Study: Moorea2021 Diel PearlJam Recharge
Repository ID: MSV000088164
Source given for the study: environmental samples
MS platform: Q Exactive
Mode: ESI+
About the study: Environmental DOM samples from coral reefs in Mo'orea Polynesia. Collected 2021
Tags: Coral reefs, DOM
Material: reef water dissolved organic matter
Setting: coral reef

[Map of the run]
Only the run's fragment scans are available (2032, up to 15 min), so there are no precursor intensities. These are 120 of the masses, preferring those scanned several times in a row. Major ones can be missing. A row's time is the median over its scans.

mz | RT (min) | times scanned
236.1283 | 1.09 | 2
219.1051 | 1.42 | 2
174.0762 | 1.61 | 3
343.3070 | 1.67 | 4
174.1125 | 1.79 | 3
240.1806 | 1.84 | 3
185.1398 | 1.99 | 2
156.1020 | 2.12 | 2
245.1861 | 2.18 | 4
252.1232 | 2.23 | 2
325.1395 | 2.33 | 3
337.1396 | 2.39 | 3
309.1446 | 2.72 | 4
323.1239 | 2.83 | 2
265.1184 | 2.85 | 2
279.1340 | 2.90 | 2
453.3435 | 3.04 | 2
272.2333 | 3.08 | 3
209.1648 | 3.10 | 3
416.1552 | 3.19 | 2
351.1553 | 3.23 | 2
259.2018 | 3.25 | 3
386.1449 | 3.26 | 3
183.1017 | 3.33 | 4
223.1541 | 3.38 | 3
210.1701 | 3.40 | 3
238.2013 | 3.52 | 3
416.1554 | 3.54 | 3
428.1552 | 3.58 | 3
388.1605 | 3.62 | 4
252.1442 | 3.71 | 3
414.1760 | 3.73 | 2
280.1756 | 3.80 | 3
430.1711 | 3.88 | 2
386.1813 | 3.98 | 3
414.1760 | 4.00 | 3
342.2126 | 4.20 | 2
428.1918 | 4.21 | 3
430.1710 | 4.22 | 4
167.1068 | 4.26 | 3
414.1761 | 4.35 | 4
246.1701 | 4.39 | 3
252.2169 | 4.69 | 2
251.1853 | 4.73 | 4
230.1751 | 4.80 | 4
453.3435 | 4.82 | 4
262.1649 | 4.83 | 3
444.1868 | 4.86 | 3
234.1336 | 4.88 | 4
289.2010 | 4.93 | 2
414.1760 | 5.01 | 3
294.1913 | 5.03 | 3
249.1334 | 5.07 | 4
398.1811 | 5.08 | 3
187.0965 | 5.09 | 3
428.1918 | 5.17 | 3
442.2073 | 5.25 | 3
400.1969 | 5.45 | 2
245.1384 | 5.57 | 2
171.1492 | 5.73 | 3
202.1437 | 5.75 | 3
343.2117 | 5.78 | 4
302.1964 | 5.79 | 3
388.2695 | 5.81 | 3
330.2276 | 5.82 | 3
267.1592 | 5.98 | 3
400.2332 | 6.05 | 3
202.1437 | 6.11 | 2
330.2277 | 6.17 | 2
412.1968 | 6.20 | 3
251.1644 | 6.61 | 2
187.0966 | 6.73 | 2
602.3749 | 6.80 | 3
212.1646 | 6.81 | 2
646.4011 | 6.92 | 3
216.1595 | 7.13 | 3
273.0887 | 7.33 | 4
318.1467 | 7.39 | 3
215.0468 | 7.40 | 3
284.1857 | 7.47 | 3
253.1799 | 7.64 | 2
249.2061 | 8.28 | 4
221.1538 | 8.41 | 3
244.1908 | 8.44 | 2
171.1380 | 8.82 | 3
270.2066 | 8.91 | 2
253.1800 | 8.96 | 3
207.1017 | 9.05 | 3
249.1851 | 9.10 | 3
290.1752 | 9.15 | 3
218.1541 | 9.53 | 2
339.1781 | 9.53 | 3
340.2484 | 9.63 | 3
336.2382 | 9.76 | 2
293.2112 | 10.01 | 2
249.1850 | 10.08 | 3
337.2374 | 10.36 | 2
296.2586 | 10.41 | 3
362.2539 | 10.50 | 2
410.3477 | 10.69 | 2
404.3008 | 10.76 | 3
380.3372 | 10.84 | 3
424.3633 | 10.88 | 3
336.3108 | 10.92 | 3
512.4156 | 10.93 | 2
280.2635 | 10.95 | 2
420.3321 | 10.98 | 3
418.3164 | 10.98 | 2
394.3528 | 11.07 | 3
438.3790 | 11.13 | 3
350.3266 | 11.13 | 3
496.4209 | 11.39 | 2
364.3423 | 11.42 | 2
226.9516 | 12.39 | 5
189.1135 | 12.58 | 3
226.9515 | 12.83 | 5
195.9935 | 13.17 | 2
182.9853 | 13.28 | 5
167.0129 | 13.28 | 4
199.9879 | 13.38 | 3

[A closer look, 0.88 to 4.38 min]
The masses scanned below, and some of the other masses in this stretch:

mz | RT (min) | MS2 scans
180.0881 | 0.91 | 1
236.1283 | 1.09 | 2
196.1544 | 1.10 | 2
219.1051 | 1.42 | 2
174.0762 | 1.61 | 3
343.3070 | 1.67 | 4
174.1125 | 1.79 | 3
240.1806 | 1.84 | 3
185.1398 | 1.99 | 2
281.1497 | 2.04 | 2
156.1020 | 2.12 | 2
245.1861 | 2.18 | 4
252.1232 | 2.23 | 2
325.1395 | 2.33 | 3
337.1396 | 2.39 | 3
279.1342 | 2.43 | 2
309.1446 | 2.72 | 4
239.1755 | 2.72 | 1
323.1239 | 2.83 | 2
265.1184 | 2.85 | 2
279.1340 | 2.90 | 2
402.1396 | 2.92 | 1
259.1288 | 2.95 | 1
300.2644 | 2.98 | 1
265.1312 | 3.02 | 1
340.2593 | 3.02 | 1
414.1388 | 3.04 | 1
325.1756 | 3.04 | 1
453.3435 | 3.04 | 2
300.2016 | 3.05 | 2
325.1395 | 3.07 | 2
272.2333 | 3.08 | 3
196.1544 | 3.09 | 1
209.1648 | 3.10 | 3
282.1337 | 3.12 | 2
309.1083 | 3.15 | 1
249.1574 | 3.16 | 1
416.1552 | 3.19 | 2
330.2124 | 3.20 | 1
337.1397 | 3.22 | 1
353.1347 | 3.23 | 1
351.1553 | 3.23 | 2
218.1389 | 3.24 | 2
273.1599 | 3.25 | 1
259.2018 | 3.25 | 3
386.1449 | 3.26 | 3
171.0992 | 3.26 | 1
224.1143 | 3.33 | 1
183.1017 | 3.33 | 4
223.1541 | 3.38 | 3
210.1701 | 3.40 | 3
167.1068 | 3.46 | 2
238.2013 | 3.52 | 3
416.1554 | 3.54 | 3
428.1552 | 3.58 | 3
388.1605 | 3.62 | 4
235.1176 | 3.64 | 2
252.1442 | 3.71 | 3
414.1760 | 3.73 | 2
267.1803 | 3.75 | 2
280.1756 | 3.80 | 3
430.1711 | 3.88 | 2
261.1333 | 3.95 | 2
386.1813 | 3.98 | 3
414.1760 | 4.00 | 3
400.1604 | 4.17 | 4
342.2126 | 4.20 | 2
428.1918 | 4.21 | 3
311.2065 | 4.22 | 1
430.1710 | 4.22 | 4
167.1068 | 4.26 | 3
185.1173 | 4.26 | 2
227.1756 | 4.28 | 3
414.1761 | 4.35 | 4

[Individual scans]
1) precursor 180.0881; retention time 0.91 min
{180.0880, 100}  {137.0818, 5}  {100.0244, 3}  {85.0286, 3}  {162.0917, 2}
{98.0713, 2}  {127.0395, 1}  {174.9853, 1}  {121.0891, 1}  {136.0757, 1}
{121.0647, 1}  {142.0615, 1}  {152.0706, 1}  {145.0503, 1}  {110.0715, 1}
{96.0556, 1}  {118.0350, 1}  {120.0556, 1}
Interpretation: Neutral losses: H2O + NH3 to 145.0503, HNCO to 137.0818. Fragments with one fitting formula: 152.0706 C8H10NO2+, 137.0818 C6H9N4+, 136.0757 C8H10NO+, 121.0647 C8H9O+, 120.0556 C6H6N3+, 110.0715 C5H8N3+, 98.0713 C4H8N3+, 96.0556 C4H6N3+. No formula scored well. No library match.

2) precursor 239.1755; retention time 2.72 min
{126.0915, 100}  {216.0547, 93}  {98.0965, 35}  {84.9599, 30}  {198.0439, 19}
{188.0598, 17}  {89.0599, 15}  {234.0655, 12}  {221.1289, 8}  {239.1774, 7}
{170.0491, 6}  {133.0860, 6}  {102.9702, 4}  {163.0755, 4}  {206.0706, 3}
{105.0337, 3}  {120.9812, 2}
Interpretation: Ion formula C13H23N2O2+; adduct and structure open. Some main peaks are unassigned, so the spectrum may be mixed.

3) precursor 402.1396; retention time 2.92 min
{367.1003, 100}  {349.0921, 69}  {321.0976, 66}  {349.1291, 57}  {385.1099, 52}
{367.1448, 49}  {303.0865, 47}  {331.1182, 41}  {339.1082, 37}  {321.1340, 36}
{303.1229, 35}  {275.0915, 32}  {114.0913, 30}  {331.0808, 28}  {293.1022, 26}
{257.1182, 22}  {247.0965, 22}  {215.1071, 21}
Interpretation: Ion formula C17H24NO10+; adduct and structure open. Estimated probability 0.99.
Peaks:
349.0921 C17H17O8+ (loss of 2 H2O + NH3)
339.1082 C16H19O8+ (loss of CH5NO2)
331.0808 C17H15O7+
321.0976 C16H17O7+
303.0865 C16H15O6+
293.1022 C15H17O6+
275.0915 C15H15O5+
257.1182 C16H17O3+
247.0965 C14H15O4+
215.1071 C14H15O2+

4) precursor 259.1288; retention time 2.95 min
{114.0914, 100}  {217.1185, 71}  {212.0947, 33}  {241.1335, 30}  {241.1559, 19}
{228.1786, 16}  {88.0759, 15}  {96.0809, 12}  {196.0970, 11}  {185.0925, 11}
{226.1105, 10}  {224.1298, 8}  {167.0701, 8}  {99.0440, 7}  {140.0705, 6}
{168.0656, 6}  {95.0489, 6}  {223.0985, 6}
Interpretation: Tentative composition C11H19N2O5+. Estimated probability 0.69.
Peaks:
217.1185 C9H17N2O4+ (loss of C2H2O)
196.0970 C10H14NO3+ (loss of CH5NO2)
185.0925 C8H13N2O3+ (loss of C3H6O2)
168.0656 C8H10NO3+ (loss of C3H9NO2)
167.0701 C9H11O3+ (loss of C2H8N2O2)
140.0705 C7H10NO2+
114.0914 C6H12NO+
99.0440 C5H7O2+
96.0809 C6H10N+
95.0489 C6H7O+
88.0759 C4H10NO+

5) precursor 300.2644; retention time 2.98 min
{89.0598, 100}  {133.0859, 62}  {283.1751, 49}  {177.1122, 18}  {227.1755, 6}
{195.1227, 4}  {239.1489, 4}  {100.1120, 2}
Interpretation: Fragments with one fitting formula: 89.0598 C4H9O2+. No formula scored well. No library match.

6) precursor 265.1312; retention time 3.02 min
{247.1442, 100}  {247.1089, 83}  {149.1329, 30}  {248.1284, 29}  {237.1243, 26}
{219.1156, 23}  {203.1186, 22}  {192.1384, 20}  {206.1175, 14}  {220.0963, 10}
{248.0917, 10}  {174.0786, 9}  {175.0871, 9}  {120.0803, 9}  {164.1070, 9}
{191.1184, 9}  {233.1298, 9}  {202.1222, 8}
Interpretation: Tentative composition C12H22KN2O2+. This ion alone may not settle the call.

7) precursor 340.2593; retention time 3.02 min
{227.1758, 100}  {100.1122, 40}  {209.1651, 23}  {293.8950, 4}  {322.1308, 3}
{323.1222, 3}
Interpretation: Tentative composition C18H34N3O3+. Estimated probability 0.64.
Ranked candidates for C18H33N3O3 [M+H]+:
O=C1CCCCCNC(=O)CCCCC(=O)NCCCCCCN1 (in silico) (11%)
O=C1CCCCCNC(=O)CCCCCNC(=O)CCCCCN1 (9%)
none of these (80%)
Peaks:
227.1758 C12H23N2O2+
209.1651 C12H21N2O+
100.1122 C6H14N+

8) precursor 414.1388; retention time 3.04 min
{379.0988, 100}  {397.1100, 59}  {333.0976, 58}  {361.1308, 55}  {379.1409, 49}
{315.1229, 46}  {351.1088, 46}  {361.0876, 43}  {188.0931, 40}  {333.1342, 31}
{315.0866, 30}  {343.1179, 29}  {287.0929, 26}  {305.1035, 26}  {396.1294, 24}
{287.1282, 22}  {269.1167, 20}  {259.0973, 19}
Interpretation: Ion formula C18H24NO10+; adduct and structure open.

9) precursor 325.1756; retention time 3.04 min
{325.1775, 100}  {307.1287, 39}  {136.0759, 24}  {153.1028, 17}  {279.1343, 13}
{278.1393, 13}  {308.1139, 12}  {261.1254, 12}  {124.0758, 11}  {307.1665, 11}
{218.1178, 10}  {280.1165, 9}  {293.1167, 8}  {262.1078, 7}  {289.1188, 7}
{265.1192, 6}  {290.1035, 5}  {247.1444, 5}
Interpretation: Tentative composition C16H25N2O5+. Estimated probability 0.60.
Peaks:
325.1775 C16H25N2O5+ precursor
307.1665 C16H23N2O4+ (loss of H2O)
279.1343 C14H19N2O4+ (loss of C2H6O)
278.1393 C15H20NO4+ (loss of CH5NO)
265.1192 C13H17N2O4+ (loss of C3H8O)
262.1078 C14H16NO4+
247.1444 C14H19N2O2+ (loss of C2H6O3)
218.1178 C13H16NO2+
153.1028 C8H13N2O+
136.0759 C8H10NO+
124.0758 C7H10NO+

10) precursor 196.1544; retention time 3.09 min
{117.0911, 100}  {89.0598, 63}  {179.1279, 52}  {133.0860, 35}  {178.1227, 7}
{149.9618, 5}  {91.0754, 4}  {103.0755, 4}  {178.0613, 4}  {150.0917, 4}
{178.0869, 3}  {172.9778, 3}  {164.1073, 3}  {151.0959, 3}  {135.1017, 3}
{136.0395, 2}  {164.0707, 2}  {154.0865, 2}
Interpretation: [M+NH4]+ of C8H18O4, probably 2-[2-(2-Ethoxyethoxy)ethoxy]ethanol, CCOCCOCCOCCO. Estimated probability 0.73.
Ranked candidates for C8H18O4 [M+NH4]+:
2-[2-(2-Ethoxyethoxy)ethoxy]ethanol, CCOCCOCCOCCO (73%)
none of these (27%)
Peaks:
179.1279 C8H19O4+ (loss of NH3)
133.0860 C6H13O3+
117.0911 C6H13O2+ (*CCOCCOCC)
103.0755 C5H11O2+ (*COCCOCC)
91.0754 C4H11O2+
89.0598 C4H9O2+

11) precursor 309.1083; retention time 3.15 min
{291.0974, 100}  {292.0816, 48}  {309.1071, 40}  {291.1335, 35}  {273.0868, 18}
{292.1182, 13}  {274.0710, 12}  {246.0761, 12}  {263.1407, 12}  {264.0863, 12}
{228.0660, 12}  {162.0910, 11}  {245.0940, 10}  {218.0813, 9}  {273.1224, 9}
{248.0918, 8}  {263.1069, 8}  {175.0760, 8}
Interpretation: C14H17N2O6+; most likely C14H16N2O6 as [M+H]+. No structure assigned. Estimated probability 0.84.
Ranked candidates for C14H16N2O6 [M+H]+:
Indicaxanthin, O=C([O-])C1=CC(=CC=[N+]2CCCC2C(=O)O)CC(C(=O)O)N1 (10%)
none of these (90%)
Peaks:
309.1071 C14H17N2O6+ precursor
292.0816 C14H14NO6+ (loss of NH3)
291.0974 C14H15N2O5+ (loss of H2O)
274.0710 C14H12NO5+ (loss of H2O + NH3)
273.0868 C14H13N2O4+ (loss of 2 H2O)
264.0863 C13H14NO5+ (loss of CH3NO)
248.0918 C13H14NO4+ (loss of CH3NO2)
246.0761 C13H12NO4+ (loss of CH5NO2)
228.0660 C13H10NO3+
218.0813 C12H12NO3+ (loss of C2H5NO3)
175.0760 C11H11O2+
162.0910 C10H12NO+

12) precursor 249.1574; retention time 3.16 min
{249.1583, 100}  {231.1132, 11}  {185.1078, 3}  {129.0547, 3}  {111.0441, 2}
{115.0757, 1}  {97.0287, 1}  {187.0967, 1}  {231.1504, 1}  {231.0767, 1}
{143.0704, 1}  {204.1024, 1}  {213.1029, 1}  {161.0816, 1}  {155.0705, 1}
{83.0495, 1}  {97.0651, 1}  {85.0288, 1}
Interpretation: Ion formula C12H22N2NaO2+; adduct and structure open. This ion alone may not settle the call.

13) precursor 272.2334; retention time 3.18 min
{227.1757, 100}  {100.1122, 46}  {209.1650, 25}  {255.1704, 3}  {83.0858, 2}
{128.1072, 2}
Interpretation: Tentative composition C14H30N3O2+. This scan alone may not settle the call. Estimated probability 0.73.
Peaks:
227.1757 C12H23N2O2+ (loss of C2H7N)
209.1650 C12H21N2O+
100.1122 C6H14N+

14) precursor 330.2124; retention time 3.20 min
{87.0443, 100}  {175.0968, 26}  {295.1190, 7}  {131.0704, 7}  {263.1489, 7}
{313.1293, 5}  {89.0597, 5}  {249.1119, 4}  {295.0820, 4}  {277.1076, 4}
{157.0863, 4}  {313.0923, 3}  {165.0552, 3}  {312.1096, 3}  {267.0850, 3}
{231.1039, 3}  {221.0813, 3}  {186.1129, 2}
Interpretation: Fragments with one fitting formula: 87.0443 C4H7O2+. No formula scored well. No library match.

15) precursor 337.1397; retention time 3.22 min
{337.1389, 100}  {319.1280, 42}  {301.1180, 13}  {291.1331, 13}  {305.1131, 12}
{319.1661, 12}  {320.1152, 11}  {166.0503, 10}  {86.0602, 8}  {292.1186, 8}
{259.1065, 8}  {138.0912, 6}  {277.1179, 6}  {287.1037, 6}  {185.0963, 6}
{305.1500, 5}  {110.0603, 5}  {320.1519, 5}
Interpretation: C16H21N2O6+; most likely C16H20N2O6 as [M+H]+. No structure assigned.

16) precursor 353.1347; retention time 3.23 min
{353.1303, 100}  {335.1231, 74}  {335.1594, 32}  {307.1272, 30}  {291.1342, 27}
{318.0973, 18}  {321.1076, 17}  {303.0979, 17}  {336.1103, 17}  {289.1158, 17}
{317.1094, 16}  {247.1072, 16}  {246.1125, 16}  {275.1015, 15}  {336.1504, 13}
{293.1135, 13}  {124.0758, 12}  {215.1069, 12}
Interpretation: Neutral losses: H2O to 335.1231, CH4O to 321.1076, H2O + NH3 to 318.0973, C2H4O2 to 293.1135. Fragments with one fitting formula: 124.0758 C7H10NO+. No formula scored well. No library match.

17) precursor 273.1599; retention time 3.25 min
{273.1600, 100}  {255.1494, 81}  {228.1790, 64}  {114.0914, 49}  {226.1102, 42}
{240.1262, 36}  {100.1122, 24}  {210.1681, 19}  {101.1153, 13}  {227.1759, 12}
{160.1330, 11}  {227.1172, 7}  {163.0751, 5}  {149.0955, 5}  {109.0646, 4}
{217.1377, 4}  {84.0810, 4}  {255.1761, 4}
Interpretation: Tentative composition C16H21N2O2+. This scan alone may not settle the call. Estimated probability 0.71.
Peaks:
273.1600 C16H21N2O2+ precursor
255.1494 C16H19N2O+ (loss of H2O)
240.1262 C15H16N2O+•
227.1172 C14H15N2O+ (loss of C2H6O)
226.1102 C14H14N2O+•
163.0751 C10H11O2+
149.0955 C10H13O+
114.0914 C6H12NO+
109.0646 C7H9O+
100.1122 C6H14N+
84.0810 C5H10N+

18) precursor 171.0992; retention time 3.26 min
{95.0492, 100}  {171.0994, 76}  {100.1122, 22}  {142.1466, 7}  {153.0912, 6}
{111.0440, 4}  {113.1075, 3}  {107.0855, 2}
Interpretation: Ion formula C7H16NaO3+; adduct and structure open. This ion alone may not settle the call.

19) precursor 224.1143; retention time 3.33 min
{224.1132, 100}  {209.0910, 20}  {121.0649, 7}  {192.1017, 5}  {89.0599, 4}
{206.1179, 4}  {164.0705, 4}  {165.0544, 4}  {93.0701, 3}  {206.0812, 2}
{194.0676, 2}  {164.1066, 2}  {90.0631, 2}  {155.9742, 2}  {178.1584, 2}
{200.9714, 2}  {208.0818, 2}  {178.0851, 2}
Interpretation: C9H14N5O2+; most likely C9H13N5O2 as [M+H]+. No structure assigned. This scan alone may not settle the call. Estimated probability 0.70.
Peaks:
224.1132 C9H14N5O2+ precursor
209.0910 C8H11N5O2+•
194.0676 C7H8N5O2+ (loss of C2H6)
165.0544 C7H7N3O2+•
164.1066 C8H12N4+•

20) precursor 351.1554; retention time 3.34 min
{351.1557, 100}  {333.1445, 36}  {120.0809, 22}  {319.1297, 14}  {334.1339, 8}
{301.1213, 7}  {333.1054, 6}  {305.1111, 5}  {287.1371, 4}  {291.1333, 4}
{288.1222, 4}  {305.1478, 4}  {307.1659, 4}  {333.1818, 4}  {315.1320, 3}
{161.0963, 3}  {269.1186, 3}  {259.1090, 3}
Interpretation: C17H23N2O6+; most likely C17H22N2O6 as [M+H]+. No structure assigned. Estimated probability 0.84.
Peaks:
351.1557 C17H23N2O6+ precursor
333.1445 C17H21N2O5+ (loss of H2O)
319.1297 C16H19N2O5+ (loss of CH4O)
307.1659 C16H23N2O4+ (loss of CO2)
291.1333 C15H19N2O4+ (loss of C2H4O2)
287.1371 C13H21NO6+•
161.0963 C11H13O+
120.0809 C8H10N+

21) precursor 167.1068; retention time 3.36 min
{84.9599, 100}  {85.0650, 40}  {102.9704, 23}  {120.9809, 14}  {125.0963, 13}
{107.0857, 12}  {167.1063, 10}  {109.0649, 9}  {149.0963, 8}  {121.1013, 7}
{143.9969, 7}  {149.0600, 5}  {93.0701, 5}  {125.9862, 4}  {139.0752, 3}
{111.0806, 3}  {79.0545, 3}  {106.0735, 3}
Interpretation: C10H15O2+; most likely C10H14O2 as [M+H]+. No structure assigned. Some main peaks are unassigned, so the spectrum may be mixed.

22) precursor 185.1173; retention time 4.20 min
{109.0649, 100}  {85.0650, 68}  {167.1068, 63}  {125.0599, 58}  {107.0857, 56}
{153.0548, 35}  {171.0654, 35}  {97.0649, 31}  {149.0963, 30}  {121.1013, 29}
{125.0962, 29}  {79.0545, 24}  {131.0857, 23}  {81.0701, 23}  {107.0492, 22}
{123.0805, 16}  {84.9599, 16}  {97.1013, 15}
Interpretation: Ion formula C10H17O3+; adduct and structure open. Estimated probability 0.99.
Peaks:
167.1068 C10H15O2+ (loss of H2O)
149.0963 C10H13O+ (loss of 2 H2O)
131.0857 C10H11+ (loss of 3 H2O)
125.0962 C8H13O+ (loss of C2H4O2)
125.0599 C7H9O2+ (loss of C3H8O)
123.0805 C8H11O+ (loss of C2H6O2)
121.1013 C9H13+ (loss of CH2O2 + H2O)
109.0649 C7H9O+ (loss of C3H8O2)
107.0857 C8H11+ (loss of C2H6O3)
107.0492 C7H7O+
97.1013 C7H13+ (loss of C3H4O3)
97.0649 C6H9O+ (loss of C4H8O2)
85.0650 C5H9O+
81.0701 C6H9+
79.0545 C6H7+

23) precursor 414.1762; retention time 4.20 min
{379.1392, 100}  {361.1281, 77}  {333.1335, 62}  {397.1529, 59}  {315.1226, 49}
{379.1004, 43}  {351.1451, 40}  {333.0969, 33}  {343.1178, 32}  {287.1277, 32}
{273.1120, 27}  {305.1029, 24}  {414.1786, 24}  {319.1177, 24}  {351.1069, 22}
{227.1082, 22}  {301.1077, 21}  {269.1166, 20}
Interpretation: C19H28NO9+; most likely C19H24O9 as [M+NH4]+. No structure assigned. Estimated probability 0.97.
Peaks:
414.1786 C19H28NO9+ precursor
379.1392 C19H23O8+ (loss of H2O + NH3)
361.1281 C19H21O7+ (loss of 2 H2O + NH3)
351.1451 C18H23O7+ (loss of CH5NO2)
351.1069 C17H19O8+
343.1178 C19H19O6+
333.1335 C18H21O6+
333.0969 C17H17O7+
319.1177 C17H19O6+
315.1226 C18H19O5+
305.1029 C16H17O6+
301.1077 C17H17O5+
287.1277 C17H19O4+
273.1120 C16H17O4+
269.1166 C17H17O3+

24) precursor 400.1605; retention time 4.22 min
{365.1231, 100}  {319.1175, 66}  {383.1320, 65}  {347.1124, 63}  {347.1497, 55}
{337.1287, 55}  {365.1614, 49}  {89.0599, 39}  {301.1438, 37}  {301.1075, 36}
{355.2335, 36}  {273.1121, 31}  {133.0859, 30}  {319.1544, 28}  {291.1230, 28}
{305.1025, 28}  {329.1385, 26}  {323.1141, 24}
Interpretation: C18H26NO9+; most likely C18H22O9 as [M+NH4]+. No structure assigned. Estimated probability 0.97.
Peaks:
365.1231 C18H21O8+ (loss of H2O + NH3)
347.1124 C18H19O7+ (loss of 2 H2O + NH3)
337.1287 C17H21O7+ (loss of CH5NO2)
319.1175 C17H19O6+
305.1025 C16H17O6+
301.1075 C17H17O5+
291.1230 C16H19O5+
273.1121 C16H17O4+
133.0859 C6H13O3+
89.0599 C4H9O2+

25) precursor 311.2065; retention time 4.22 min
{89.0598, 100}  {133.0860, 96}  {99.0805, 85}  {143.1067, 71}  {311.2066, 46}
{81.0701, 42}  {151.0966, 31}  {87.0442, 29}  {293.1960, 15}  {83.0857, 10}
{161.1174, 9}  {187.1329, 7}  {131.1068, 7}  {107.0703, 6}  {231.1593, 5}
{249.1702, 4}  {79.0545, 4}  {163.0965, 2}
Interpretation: C14H31O7+; most likely C14H30O7 as [M+H]+. No structure assigned. Estimated probability 0.97.
Peaks:
311.2066 C14H31O7+ precursor
293.1960 C14H29O6+ (loss of H2O)
249.1702 C12H25O5+ (loss of C2H6O2)
231.1593 C12H23O4+
161.1174 C8H17O3+
151.0966 C6H15O4+
143.1067 C8H15O2+
133.0860 C6H13O3+
131.1068 C7H15O2+
107.0703 C4H11O3+
99.0805 C6H11O+
89.0598 C4H9O2+
87.0442 C4H7O2+
83.0857 C6H11+
81.0701 C6H9+

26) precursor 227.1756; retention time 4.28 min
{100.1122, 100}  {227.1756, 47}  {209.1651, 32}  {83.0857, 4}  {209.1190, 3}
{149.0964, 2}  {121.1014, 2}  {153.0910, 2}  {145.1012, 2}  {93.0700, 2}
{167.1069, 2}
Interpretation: Ion formula C12H23N2O2+; adduct and structure open. Estimated probability 1.00.
Peaks:
227.1756 C12H23N2O2+ precursor
209.1651 C12H21N2O+ (loss of H2O)
100.1122 C6H14N+

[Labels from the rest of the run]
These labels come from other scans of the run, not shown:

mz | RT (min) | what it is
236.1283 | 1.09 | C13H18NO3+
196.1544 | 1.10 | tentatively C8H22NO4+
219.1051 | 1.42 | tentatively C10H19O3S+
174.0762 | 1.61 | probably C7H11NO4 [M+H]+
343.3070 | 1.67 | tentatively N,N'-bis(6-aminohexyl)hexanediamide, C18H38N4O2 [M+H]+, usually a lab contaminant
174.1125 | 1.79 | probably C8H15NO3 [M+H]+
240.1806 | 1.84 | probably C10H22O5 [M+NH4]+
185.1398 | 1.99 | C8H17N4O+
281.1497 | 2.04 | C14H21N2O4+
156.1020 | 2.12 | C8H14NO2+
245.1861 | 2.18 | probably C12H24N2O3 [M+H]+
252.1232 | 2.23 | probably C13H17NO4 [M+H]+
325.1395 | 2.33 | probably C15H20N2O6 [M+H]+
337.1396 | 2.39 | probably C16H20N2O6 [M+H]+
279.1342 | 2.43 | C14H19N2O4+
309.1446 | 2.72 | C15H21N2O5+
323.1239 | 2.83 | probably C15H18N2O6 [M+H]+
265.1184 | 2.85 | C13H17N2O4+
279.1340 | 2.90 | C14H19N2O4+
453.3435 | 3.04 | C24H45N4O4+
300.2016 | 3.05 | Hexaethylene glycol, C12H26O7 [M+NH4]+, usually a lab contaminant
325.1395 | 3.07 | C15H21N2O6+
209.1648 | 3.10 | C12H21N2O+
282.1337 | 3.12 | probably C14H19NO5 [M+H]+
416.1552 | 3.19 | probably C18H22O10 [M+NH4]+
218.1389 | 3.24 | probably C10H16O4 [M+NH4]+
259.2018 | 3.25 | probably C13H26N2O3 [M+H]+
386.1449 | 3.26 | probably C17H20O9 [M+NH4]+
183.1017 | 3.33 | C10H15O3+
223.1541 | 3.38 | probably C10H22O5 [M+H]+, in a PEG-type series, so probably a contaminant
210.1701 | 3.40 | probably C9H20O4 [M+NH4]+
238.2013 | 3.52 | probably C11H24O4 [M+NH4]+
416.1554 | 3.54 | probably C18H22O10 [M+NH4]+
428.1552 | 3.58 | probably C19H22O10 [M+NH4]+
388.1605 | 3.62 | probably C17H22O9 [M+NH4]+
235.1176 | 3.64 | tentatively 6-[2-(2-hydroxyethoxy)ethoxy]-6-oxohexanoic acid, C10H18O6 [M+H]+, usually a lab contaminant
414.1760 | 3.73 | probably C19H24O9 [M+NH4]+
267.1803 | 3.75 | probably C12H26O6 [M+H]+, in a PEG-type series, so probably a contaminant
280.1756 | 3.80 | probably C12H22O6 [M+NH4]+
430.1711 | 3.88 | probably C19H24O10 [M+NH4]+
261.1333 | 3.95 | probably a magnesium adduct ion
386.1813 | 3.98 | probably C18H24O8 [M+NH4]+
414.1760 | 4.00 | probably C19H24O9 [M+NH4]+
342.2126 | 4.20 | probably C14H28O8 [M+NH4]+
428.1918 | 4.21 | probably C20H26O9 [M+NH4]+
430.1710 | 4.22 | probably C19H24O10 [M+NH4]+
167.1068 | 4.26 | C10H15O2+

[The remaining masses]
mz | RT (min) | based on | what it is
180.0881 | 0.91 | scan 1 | unknown
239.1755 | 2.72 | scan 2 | probably C13H23N2O2+ (the spectrum may be mixed)
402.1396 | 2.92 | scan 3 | C17H24NO10+
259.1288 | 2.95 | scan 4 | tentatively C11H19N2O5+
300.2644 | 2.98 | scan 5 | unknown
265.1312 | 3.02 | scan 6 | tentatively C12H22KN2O2+
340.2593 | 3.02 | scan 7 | tentatively C18H34N3O3+
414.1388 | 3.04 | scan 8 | probably C18H24NO10+
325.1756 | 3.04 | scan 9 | tentatively C16H25N2O5+
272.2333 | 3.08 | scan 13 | tentatively C14H30N3O2+
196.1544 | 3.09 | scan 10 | likely 2-[2-(2-Ethoxyethoxy)ethoxy]ethanol, C8H18O4 [M+NH4]+, usually a lab contaminant
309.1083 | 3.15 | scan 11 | probably C14H16N2O6 [M+H]+
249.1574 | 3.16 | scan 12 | probably C12H22N2NaO2+
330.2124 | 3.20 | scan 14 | unknown
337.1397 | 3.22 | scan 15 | probably C16H20N2O6 [M+H]+
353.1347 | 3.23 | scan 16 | unknown
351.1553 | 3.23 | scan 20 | probably C17H22N2O6 [M+H]+
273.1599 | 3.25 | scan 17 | tentatively C16H21N2O2+
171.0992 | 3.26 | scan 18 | probably C7H16NaO3+
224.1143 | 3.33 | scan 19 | probably C9H13N5O2 [M+H]+
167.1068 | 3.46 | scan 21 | probably C10H14O2 [M+H]+ (the spectrum may be mixed)
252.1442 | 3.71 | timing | probably [M+NH4]+ of the molecule that gives 235.1176 (C10H18O6), usually a lab contaminant
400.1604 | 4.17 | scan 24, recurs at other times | probably C18H22O9 [M+NH4]+ (perhaps background, or a peak's tail)
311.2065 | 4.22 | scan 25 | probably C14H30O7 [M+H]+, in a PEG-type series, so probably a contaminant
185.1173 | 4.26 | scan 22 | C10H17O3+
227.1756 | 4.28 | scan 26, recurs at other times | C12H23N2O2+ (perhaps background, or a peak's tail)
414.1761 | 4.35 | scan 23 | probably C19H24O9 [M+NH4]+

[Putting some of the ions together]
- At 3.64 min, 2 masses probably come from one molecule, tentatively 6-[2-(2-hydroxyethoxy)ethoxy]-6-oxohexanoic acid (C10H18O6), usually a lab contaminant: 235.1176 [M+H]+ and 252.1442 [M+NH4]+.